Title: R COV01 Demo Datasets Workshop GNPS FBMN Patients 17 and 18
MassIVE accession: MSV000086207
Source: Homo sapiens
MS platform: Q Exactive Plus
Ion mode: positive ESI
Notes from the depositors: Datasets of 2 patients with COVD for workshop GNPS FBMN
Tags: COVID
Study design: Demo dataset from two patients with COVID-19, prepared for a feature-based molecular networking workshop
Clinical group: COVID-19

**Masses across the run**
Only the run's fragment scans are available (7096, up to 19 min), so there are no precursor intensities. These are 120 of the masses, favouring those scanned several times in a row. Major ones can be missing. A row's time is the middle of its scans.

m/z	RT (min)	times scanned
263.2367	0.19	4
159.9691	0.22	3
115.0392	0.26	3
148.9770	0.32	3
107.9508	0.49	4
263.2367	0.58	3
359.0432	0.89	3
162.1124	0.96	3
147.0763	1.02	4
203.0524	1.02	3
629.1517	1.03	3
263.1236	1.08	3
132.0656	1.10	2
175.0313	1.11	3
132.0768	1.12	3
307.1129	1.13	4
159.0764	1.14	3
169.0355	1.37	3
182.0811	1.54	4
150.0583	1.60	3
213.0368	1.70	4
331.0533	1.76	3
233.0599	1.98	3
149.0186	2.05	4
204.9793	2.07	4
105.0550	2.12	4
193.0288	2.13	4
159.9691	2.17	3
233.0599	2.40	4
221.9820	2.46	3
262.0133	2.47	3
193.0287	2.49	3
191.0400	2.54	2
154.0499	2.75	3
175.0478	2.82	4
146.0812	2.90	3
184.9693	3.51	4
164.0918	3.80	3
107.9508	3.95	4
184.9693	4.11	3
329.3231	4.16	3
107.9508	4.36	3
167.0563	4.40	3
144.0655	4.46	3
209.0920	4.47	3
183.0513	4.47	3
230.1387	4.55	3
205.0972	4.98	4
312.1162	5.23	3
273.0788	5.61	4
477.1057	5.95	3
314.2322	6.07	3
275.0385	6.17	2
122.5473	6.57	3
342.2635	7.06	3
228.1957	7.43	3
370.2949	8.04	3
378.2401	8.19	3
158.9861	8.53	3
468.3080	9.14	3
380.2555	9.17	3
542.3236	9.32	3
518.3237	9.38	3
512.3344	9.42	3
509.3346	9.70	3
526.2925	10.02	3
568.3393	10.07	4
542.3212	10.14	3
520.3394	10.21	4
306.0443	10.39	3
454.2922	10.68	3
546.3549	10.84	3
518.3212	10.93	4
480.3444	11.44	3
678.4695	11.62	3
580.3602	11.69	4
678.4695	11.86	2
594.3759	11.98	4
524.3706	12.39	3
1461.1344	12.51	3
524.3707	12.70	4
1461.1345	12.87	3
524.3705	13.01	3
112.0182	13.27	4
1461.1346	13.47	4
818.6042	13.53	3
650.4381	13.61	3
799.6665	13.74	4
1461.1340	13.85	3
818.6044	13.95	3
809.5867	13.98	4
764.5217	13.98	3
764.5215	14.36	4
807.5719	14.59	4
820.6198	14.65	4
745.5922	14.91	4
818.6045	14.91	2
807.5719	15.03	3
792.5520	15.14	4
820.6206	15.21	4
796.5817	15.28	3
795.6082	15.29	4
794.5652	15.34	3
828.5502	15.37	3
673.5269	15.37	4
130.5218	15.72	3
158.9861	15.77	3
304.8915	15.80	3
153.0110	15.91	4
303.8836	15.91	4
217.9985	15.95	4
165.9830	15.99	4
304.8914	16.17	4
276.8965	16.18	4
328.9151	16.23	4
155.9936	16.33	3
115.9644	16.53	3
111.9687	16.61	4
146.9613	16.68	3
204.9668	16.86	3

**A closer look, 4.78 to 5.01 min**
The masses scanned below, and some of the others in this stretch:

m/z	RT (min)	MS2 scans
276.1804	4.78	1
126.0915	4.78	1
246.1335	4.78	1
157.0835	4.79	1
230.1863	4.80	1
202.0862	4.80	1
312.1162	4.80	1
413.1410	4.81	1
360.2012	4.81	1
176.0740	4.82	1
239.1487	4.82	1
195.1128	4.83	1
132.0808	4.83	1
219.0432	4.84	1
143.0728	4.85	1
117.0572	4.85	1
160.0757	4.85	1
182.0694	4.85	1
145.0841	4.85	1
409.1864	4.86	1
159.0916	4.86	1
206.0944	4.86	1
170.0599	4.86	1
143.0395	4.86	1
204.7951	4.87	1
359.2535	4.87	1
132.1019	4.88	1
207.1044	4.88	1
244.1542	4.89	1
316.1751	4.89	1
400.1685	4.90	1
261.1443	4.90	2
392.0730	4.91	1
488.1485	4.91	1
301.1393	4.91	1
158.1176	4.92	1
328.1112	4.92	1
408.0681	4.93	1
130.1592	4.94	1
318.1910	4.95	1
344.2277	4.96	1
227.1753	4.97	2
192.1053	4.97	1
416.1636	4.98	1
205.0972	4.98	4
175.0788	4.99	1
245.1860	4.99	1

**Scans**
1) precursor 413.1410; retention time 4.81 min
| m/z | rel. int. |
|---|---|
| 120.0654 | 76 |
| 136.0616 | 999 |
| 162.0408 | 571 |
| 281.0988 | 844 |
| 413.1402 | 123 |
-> [M+H]+ of C15H20N6O8, probably N6-Threonylcarbamoyladenosine, CC(O)C(NC(=O)Nc1ncnc2c1ncn2C1OC(CO)C(O)C1O)C(=O)O. Class: Purine nucleosides.
Possible structures for C15H20N6O8 [M+H]+ (probability): N6-Threonylcarbamoyladenosine, CC(O)C(NC(=O)Nc1ncnc2c1ncn2C1OC(CO)C(O)C1O)C(=O)O (76%) | something else (24%)
Peak formulas, by exact mass: 413.1402 = precursor | 281.0988 = C9H17N2O8+ | 120.0654 = C4H10NO3+ (*NC(C(=O)O)C(C)O)

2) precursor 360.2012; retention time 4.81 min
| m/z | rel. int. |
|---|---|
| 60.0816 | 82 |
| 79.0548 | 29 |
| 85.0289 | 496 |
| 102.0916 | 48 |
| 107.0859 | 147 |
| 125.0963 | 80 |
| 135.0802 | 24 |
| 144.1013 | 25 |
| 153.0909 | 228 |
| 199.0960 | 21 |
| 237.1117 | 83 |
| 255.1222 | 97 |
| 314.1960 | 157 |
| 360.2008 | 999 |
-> Tentatively the lipid CAR 10:2;O3 (C17H29NO7, [M+H]+).
Peak formulas, by exact mass: 360.2008 = precursor | 153.0909 = C9H13O2+ | 135.0802 = C9H11O+ | 125.0963 = C8H13O+ | 107.0859 = C8H11+ | 102.0916 = C5H12NO+ | 85.0289 = C4H5O2+ | 79.0548 = C6H7+ | 60.0816 = C3H10N+

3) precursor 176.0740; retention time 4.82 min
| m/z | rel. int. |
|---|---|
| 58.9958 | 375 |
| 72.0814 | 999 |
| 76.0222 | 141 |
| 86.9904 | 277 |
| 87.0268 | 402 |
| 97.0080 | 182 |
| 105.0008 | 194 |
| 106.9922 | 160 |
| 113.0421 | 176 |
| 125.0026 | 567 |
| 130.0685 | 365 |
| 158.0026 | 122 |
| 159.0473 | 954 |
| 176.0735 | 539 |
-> Ion C7H14NO2S+, likely [M+H]+ of C7H13NO2S; structure open. Class: Carboxylic acids and derivatives.
Possible structures for C7H13NO2S [M+H]+ (probability): 2-propyl-1,3-thiazolidine-4-carboxylic acid, CCCC1NC(C(=O)O)CS1 (42%) | 2-propan-2-yl-1,3-thiazolidine-4-carboxylic acid, CC(C)C1NC(C(=O)O)CS1 (15%) | something else (43%)
Peak formulas, by exact mass: 176.0735 = precursor | 159.0473 = C7H11O2S+ | 130.0685 = C6H12NS+ | 113.0421 = C6H9S+ | 105.0008 = C3H5O2S+ | 87.0268 = C4H7S+ | 86.9904 = C3H3OS+ | 76.0222 = C2H6NS+ | 72.0814 = C4H10N+ | 58.9958 = C2H3S+

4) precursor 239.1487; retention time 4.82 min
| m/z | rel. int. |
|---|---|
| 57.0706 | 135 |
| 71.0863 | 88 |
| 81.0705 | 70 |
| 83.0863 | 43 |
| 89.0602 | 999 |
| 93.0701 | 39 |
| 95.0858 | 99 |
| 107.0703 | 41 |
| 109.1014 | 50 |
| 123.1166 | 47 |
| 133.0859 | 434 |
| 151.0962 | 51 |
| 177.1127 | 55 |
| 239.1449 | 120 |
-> [M+H]+ of C10H22O6, probably pentaethylene glycol, OCCOCCOCCOCCOCCO. Class: Organooxygen compounds.
Possible structures for C10H22O6 [M+H]+ (probability): pentaethylene glycol, OCCOCCOCCOCCOCCO (87%) | something else (13%)
Peak formulas, by exact mass: 177.1127 = C8H17O4+ (*CCOCCOCCOCCO) | 151.0962 = C6H15O4+ (*OCCOCCOCCO) | 133.0859 = C6H13O3+ (*CCOCCOCCO) | 123.1166 = C9H15+ | 109.1014 = C8H13+ | 107.0703 = C4H11O3+ (*OCCOCCO) | 95.0858 = C7H11+ | 89.0602 = C4H9O2+ (*CCOCCO) | 83.0863 = C6H11+ | 81.0705 = C6H9+ | 71.0863 = C5H11+ | 57.0706 = C4H9+

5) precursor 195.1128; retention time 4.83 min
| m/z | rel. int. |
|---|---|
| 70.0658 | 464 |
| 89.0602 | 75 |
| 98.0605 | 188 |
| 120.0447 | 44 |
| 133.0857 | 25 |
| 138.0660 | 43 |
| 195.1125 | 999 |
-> Tentatively O=C1C2CCCN2C(=O)C2CCCN12 or a related isomer (C10H14N2O2, [M+H]+). Class: Carboxylic acids and derivatives.
Peak formulas, by exact mass: 195.1125 = precursor | 120.0447 = C7H6NO+ | 98.0605 = C5H8NO+ | 70.0658 = C4H8N+

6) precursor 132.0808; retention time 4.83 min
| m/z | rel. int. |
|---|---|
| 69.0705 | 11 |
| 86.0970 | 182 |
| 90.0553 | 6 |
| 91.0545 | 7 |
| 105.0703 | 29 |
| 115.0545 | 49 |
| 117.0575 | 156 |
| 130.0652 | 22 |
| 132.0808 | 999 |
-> Ion formula C9H10N+; adduct and structure open. Class: Indoles and derivatives.
Peak formulas, by exact mass: 132.0808 = precursor | 117.0575 = C8H7N+• | 115.0545 = C9H7+ | 105.0703 = C8H9+

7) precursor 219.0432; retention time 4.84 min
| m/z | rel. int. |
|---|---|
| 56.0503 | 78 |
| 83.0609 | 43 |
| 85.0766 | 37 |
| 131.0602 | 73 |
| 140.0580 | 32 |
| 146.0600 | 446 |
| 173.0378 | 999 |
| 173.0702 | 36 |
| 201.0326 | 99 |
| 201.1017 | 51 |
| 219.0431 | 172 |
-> Ion formula C7H11N2O4S+; adduct and structure open.
Peak formulas, by exact mass: 219.0431 = precursor | 201.0326 = C7H9N2O3S+ | 173.0378 = C6H9N2O2S+ | 83.0609 = C4H7N2+ | 56.0503 = C3H6N+

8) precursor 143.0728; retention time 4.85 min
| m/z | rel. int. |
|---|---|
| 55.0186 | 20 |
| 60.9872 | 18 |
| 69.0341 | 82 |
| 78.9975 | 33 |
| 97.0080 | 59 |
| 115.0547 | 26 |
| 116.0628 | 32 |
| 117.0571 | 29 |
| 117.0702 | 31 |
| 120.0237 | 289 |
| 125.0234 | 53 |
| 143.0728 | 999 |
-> Precursor loses HCN to 116.0628. Low-mass fragments fit 115.0547 C9H7+, 69.0341 C4H5O+.

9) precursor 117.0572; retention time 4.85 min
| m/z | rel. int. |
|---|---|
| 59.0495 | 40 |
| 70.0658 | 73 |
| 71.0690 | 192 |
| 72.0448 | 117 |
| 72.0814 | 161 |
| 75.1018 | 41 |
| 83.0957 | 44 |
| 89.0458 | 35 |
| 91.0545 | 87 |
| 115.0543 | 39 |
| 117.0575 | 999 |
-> Not annotated.

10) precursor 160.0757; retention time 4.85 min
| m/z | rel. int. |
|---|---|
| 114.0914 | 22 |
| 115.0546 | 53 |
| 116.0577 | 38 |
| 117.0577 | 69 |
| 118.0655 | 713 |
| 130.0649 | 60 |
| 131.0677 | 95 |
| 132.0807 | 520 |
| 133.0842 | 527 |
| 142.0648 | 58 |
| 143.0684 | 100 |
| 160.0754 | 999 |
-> Ion C10H10NO+, likely [M+H]+ of C10H9NO; structure open. Class: Indoles and derivatives.
Possible structures for C10H9NO [M+H]+ (probability): Indole-3-acetaldehyde, O=CCc1c[nH]c2ccccc12 (29%) | something else (71%)
Peak formulas, by exact mass: 160.0754 = precursor | 142.0648 = C10H8N+ | 132.0807 = C9H10N+ | 130.0649 = C9H8N+ | 118.0655 = C8H8N+ | 115.0546 = C9H7+

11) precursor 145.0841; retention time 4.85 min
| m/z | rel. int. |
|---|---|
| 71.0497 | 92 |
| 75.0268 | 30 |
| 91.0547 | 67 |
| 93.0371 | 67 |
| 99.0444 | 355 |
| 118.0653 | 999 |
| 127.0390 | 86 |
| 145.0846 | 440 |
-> Low-mass fragments fit 99.0444 C5H7O2+, 71.0497 C4H7O+.

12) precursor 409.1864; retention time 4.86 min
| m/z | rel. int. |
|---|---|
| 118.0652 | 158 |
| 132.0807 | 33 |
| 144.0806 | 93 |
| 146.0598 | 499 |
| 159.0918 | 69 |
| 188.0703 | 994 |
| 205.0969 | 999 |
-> Ion formula C22H25N4O4+; adduct and structure open. Class: Indoles and derivatives.
Peak formulas, by exact mass: 205.0969 = C11H13N2O2+ | 188.0703 = C11H10NO2+ | 159.0918 = C10H11N2+ | 146.0598 = C9H8NO+ | 144.0806 = C10H10N+ | 118.0652 = C8H8N+

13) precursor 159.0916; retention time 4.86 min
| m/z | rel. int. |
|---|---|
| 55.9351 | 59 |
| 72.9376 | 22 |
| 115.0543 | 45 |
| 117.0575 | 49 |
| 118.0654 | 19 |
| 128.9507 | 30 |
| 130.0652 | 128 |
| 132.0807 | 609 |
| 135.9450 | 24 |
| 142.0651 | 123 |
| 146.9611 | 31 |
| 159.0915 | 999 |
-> Ion C10H11N2+, likely [M+H]+ of C10H10N2; structure open.
Possible structures for C10H10N2 [M+H]+ (probability): 1,2,3,4-tetrahydropyrrolo[2,3-b]indole, c1ccc2c3c([nH]c2c1)NCC3 (15%) | something else (85%)
Peak formulas, by exact mass: 159.0915 = precursor | 142.0651 = C10H8N+ | 132.0807 = C9H10N+ | 130.0652 = C9H8N+ | 115.0543 = C9H7+

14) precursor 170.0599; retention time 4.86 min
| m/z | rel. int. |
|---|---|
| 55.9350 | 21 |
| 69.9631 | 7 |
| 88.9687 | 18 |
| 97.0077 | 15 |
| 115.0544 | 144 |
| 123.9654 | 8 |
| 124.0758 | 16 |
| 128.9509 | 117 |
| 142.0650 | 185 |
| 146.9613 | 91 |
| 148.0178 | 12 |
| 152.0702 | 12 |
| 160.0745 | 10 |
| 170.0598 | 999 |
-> Ion formula C11H8NO+; adduct and structure open. May be an in-source fragment.
Peak formulas, by exact mass: 170.0598 = precursor | 142.0650 = C10H8N+ | 115.0544 = C9H7+

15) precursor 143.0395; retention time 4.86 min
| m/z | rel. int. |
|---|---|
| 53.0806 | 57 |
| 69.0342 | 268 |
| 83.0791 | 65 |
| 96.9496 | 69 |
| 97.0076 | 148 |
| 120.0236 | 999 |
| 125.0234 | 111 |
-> Low-mass fragments fit 69.0342 C4H5O+.

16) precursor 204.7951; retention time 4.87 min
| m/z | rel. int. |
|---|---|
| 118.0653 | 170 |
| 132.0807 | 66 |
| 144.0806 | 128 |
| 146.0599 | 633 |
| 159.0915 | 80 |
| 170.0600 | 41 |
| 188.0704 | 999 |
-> No confident match or formula.

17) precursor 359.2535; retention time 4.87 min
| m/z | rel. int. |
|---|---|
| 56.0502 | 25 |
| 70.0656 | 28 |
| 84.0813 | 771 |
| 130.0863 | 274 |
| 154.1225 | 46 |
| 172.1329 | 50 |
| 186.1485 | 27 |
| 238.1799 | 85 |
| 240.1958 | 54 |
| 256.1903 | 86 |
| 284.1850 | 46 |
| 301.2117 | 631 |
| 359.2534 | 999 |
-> Ion C18H35N2O5+, likely [M+H]+ of C18H34N2O5; structure open.
Peak formulas, by exact mass: 359.2534 = precursor | 240.1958 = C14H26NO2+ | 238.1799 = C14H24NO2+ | 172.1329 = C9H18NO2+ | 154.1225 = C9H16NO+ | 130.0863 = C6H12NO2+ | 84.0813 = C5H10N+

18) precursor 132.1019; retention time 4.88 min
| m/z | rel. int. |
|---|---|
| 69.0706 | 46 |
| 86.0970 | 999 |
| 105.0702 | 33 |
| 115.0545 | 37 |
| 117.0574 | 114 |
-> Tentatively Isoleucine, CCC(C)C(N)C(=O)O or a related isomer (C6H13NO2, [M+H]+). Class: Carboxylic acids and derivatives.
Peak formulas, by exact mass: 86.0970 = C5H12N+ | 69.0706 = C5H9+

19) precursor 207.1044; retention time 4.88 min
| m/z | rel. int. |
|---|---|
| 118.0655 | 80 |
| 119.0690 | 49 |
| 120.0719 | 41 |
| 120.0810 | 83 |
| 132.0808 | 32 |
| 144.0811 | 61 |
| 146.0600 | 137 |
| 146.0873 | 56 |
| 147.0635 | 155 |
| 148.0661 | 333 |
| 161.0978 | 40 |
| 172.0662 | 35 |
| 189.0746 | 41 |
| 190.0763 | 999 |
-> Not annotated.

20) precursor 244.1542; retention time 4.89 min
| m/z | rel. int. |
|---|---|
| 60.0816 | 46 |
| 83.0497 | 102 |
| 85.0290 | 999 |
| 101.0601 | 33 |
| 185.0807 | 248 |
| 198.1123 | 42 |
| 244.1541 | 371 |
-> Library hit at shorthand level: CAR 5:1 | C12H22NO4 | [M]+. Double-bond position and branching are not determined. Class: acylcarnitine.
Peak formulas, by exact mass: 244.1541 = precursor | 185.0807 = C9H13O4+ | 101.0601 = C5H9O2+ | 85.0290 = C4H5O2+ | 83.0497 = C5H7O+ | 60.0816 = C3H10N+

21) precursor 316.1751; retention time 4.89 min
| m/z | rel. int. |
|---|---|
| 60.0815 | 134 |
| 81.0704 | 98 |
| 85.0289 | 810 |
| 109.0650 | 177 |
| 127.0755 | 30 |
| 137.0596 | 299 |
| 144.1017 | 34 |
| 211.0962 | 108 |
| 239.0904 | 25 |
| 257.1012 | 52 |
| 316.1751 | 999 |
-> acylcarnitine; CAR 8:2;O2; C15H25NO6; [M+H]+. Only the carbons, unsaturation and extra oxygens of the chain are known.
Peak formulas, by exact mass: 316.1751 = precursor | 211.0962 = C11H15O4+ | 144.1017 = C7H14NO2+ | 137.0596 = C8H9O2+ | 109.0650 = C7H9O+ | 85.0289 = C4H5O2+ | 81.0704 = C6H9+ | 60.0815 = C3H10N+

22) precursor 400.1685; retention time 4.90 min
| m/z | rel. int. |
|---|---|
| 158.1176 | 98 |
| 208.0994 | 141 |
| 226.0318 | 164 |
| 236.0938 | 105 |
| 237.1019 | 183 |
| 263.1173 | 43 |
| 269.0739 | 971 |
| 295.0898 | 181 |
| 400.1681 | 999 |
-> Ion formula C21H26N3O3S+; adduct and structure open.

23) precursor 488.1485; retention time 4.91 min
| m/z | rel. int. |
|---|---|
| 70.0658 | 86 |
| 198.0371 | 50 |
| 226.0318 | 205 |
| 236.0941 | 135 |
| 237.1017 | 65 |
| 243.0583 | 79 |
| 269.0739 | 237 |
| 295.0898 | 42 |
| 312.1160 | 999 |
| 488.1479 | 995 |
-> Ion C23H26N3O7S+, likely [M+H]+ of C23H25N3O7S; structure open. Class: Benzothiazepines.
Possible structures for C23H25N3O7S [M+H]+ (probability): O=C(O)C1OC(Oc2ccc3c(c2)Sc2ccccc2C(N2CCNCC2)=N3)C(O)C(O)C1O (in silico) (23%) | something else (77%)
Peak formulas, by exact mass: 488.1479 = precursor | 312.1160 = C22H16O2+• | 236.0941 = C15H12N2O+• | 70.0658 = C4H8N+

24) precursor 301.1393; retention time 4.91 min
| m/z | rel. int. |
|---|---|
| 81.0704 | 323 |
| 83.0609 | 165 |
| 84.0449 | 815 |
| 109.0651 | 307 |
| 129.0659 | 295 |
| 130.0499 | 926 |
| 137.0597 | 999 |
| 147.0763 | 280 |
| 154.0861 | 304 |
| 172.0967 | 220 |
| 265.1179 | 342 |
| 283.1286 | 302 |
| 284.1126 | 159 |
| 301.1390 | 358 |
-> Ion C13H21N2O6+, likely [M+H]+ of C13H20N2O6; structure open. Class: Carboxylic acids and derivatives.
Peak formulas, by exact mass: 301.1390 = precursor | 172.0967 = C8H14NO3+ | 154.0861 = C8H12NO2+ | 147.0763 = C5H11N2O3+ | 137.0597 = C8H9O2+ | 130.0499 = C5H8NO3+ | 129.0659 = C5H9N2O2+ | 109.0651 = C7H9O+ | 84.0449 = C4H6NO+ | 83.0609 = C4H7N2+ | 81.0704 = C6H9+

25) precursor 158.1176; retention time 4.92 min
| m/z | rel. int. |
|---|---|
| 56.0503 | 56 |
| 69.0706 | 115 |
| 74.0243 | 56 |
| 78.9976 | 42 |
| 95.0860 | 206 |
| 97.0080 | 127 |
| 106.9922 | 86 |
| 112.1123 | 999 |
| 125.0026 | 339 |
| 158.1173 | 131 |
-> Ion formula C8H16NO2+; adduct and structure open. Class: Carboxylic acids and derivatives.
Possible structures for C8H15NO2 [M+H]+ (probability): 2-aminooct-5-enoic acid, CCC=CCCC(N)C(=O)O (28%) | 5-propylpyrrolidine-2-carboxylic acid, CCCC1CCC(C(=O)O)N1 (4%) | something else (68%)
Peak formulas, by exact mass: 158.1173 = precursor | 112.1123 = C7H14N+ | 95.0860 = C7H11+ | 74.0243 = C2H4NO2+ | 69.0706 = C5H9+ | 56.0503 = C3H6N+

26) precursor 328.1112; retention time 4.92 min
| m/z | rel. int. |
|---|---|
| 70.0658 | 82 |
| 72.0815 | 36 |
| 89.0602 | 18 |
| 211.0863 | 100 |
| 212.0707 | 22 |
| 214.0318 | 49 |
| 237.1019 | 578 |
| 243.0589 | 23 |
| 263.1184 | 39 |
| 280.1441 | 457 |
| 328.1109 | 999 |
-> Ion C17H18N3O2S+, likely [M+H]+ of C17H17N3O2S; structure open. Class: Benzothiazepines.
Possible structures for C17H17N3O2S [M+H]+ (probability): O=S1c2cc(O)ccc2N=C(N2CCNCC2)c2ccccc21 (in silico) (4%) | O=S1c2ccccc2N=C(N2CCNCC2)c2c(O)cccc21 (in silico) (3%) | O=S1c2ccccc2N=C(N2CCNCC2)c2ccc(O)cc21 (in silico) (3%) | something else (90%)
Peak formulas, by exact mass: 328.1109 = precursor | 263.1184 = C17H15N2O+ | 243.0589 = C13H11N2OS+ | 237.1019 = C15H13N2O+ | 214.0318 = C12H8NOS+ | 211.0863 = C13H11N2O+ | 72.0815 = C4H10N+ | 70.0658 = C4H8N+

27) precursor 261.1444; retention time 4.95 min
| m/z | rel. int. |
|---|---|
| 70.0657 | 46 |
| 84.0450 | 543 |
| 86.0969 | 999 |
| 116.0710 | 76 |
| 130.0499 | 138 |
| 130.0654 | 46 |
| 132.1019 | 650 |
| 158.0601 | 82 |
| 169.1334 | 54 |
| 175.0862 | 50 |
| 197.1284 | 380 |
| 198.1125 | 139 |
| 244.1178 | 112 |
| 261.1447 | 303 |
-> [M+H]+ of C11H20N2O5. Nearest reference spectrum gamma-Glutamylleucine, CC(C)CC(NC(=O)CCC(N)C(=O)O)C(=O)O; the fit is partial, so an isomer is as likely. Belongs to Organic acids and derivatives / Carboxylic acids and derivatives.
Peak formulas, by exact mass: 261.1447 = precursor | 244.1178 = C11H18NO5+ | 198.1125 = C10H16NO3+ | 132.1019 = C6H14NO2+ | 130.0499 = C5H8NO3+ | 86.0969 = C5H12N+ | 84.0450 = C4H6NO+

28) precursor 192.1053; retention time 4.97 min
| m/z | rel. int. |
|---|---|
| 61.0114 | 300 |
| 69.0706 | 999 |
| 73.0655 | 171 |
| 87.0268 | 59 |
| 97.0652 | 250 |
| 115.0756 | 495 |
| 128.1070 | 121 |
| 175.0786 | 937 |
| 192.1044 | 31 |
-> Ion formula C8H18NO2S+; adduct and structure open.
Possible structures for C8H17NO2S [M+H]+ (probability): 6-(2-aminoethylsulfanyl)hexanoic acid, NCCSCCCCCC(=O)O (44%) | something else (56%)
Peak formulas, by exact mass: 192.1044 = precursor | 175.0786 = C8H15O2S+ | 128.1070 = C7H14NO+ | 115.0756 = C6H11O2+ | 97.0652 = C6H9O+ | 87.0268 = C4H7S+ | 73.0655 = C4H9O+ | 69.0706 = C5H9+ | 61.0114 = C2H5S+

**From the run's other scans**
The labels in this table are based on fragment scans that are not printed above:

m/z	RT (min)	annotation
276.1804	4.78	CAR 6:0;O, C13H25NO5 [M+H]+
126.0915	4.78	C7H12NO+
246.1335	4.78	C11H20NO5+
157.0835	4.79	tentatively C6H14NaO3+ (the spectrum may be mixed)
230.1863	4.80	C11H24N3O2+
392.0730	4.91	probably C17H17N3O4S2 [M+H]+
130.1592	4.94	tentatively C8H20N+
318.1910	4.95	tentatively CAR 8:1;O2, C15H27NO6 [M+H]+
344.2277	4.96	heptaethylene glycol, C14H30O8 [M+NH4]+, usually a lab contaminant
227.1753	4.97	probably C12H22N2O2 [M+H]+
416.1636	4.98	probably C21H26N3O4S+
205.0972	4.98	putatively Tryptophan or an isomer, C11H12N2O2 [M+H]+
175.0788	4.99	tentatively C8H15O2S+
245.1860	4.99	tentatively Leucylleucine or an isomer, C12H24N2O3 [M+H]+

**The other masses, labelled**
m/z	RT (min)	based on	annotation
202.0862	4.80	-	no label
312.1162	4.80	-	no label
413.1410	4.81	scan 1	likely N6-Threonylcarbamoyladenosine, C15H20N6O8 [M+H]+
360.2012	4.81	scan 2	tentatively CAR 10:2;O3, C17H29NO7 [M+H]+
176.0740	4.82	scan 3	probably C7H13NO2S [M+H]+
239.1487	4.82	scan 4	likely pentaethylene glycol, C10H22O6 [M+H]+, usually a lab contaminant
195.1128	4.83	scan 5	tentatively O=C1C2CCCN2C(=O)C2CCCN12 or an isomer, C10H14N2O2 [M+H]+
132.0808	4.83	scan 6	C9H10N+
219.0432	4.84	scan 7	C7H11N2O4S+
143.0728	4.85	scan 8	no label
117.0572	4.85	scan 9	no label
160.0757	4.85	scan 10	probably C10H9NO [M+H]+
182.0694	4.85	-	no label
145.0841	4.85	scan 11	no label
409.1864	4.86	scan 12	C22H25N4O4+
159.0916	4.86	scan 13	probably C10H10N2 [M+H]+
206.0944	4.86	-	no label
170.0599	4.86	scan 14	C11H8NO+
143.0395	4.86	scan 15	no label
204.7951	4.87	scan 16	no label
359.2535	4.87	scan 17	probably C18H34N2O5 [M+H]+
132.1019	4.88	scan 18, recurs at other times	tentatively Isoleucine or an isomer, C6H13NO2 [M+H]+ (perhaps background, or a peak's tail)
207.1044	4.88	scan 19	no label
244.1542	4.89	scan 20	putatively CAR 5:1, C12H22NO4 [M]+
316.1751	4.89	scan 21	CAR 8:2;O2, C15H25NO6 [M+H]+
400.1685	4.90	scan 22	probably C21H26N3O3S+
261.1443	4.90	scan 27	tentatively gamma-Glutamylleucine or an isomer, C11H20N2O5 [M+H]+
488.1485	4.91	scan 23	probably C23H25N3O7S [M+H]+
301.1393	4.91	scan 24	probably C13H20N2O6 [M+H]+
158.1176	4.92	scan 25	C8H16NO2+
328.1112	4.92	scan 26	probably C17H17N3O2S [M+H]+
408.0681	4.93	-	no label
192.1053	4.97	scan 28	C8H18NO2S+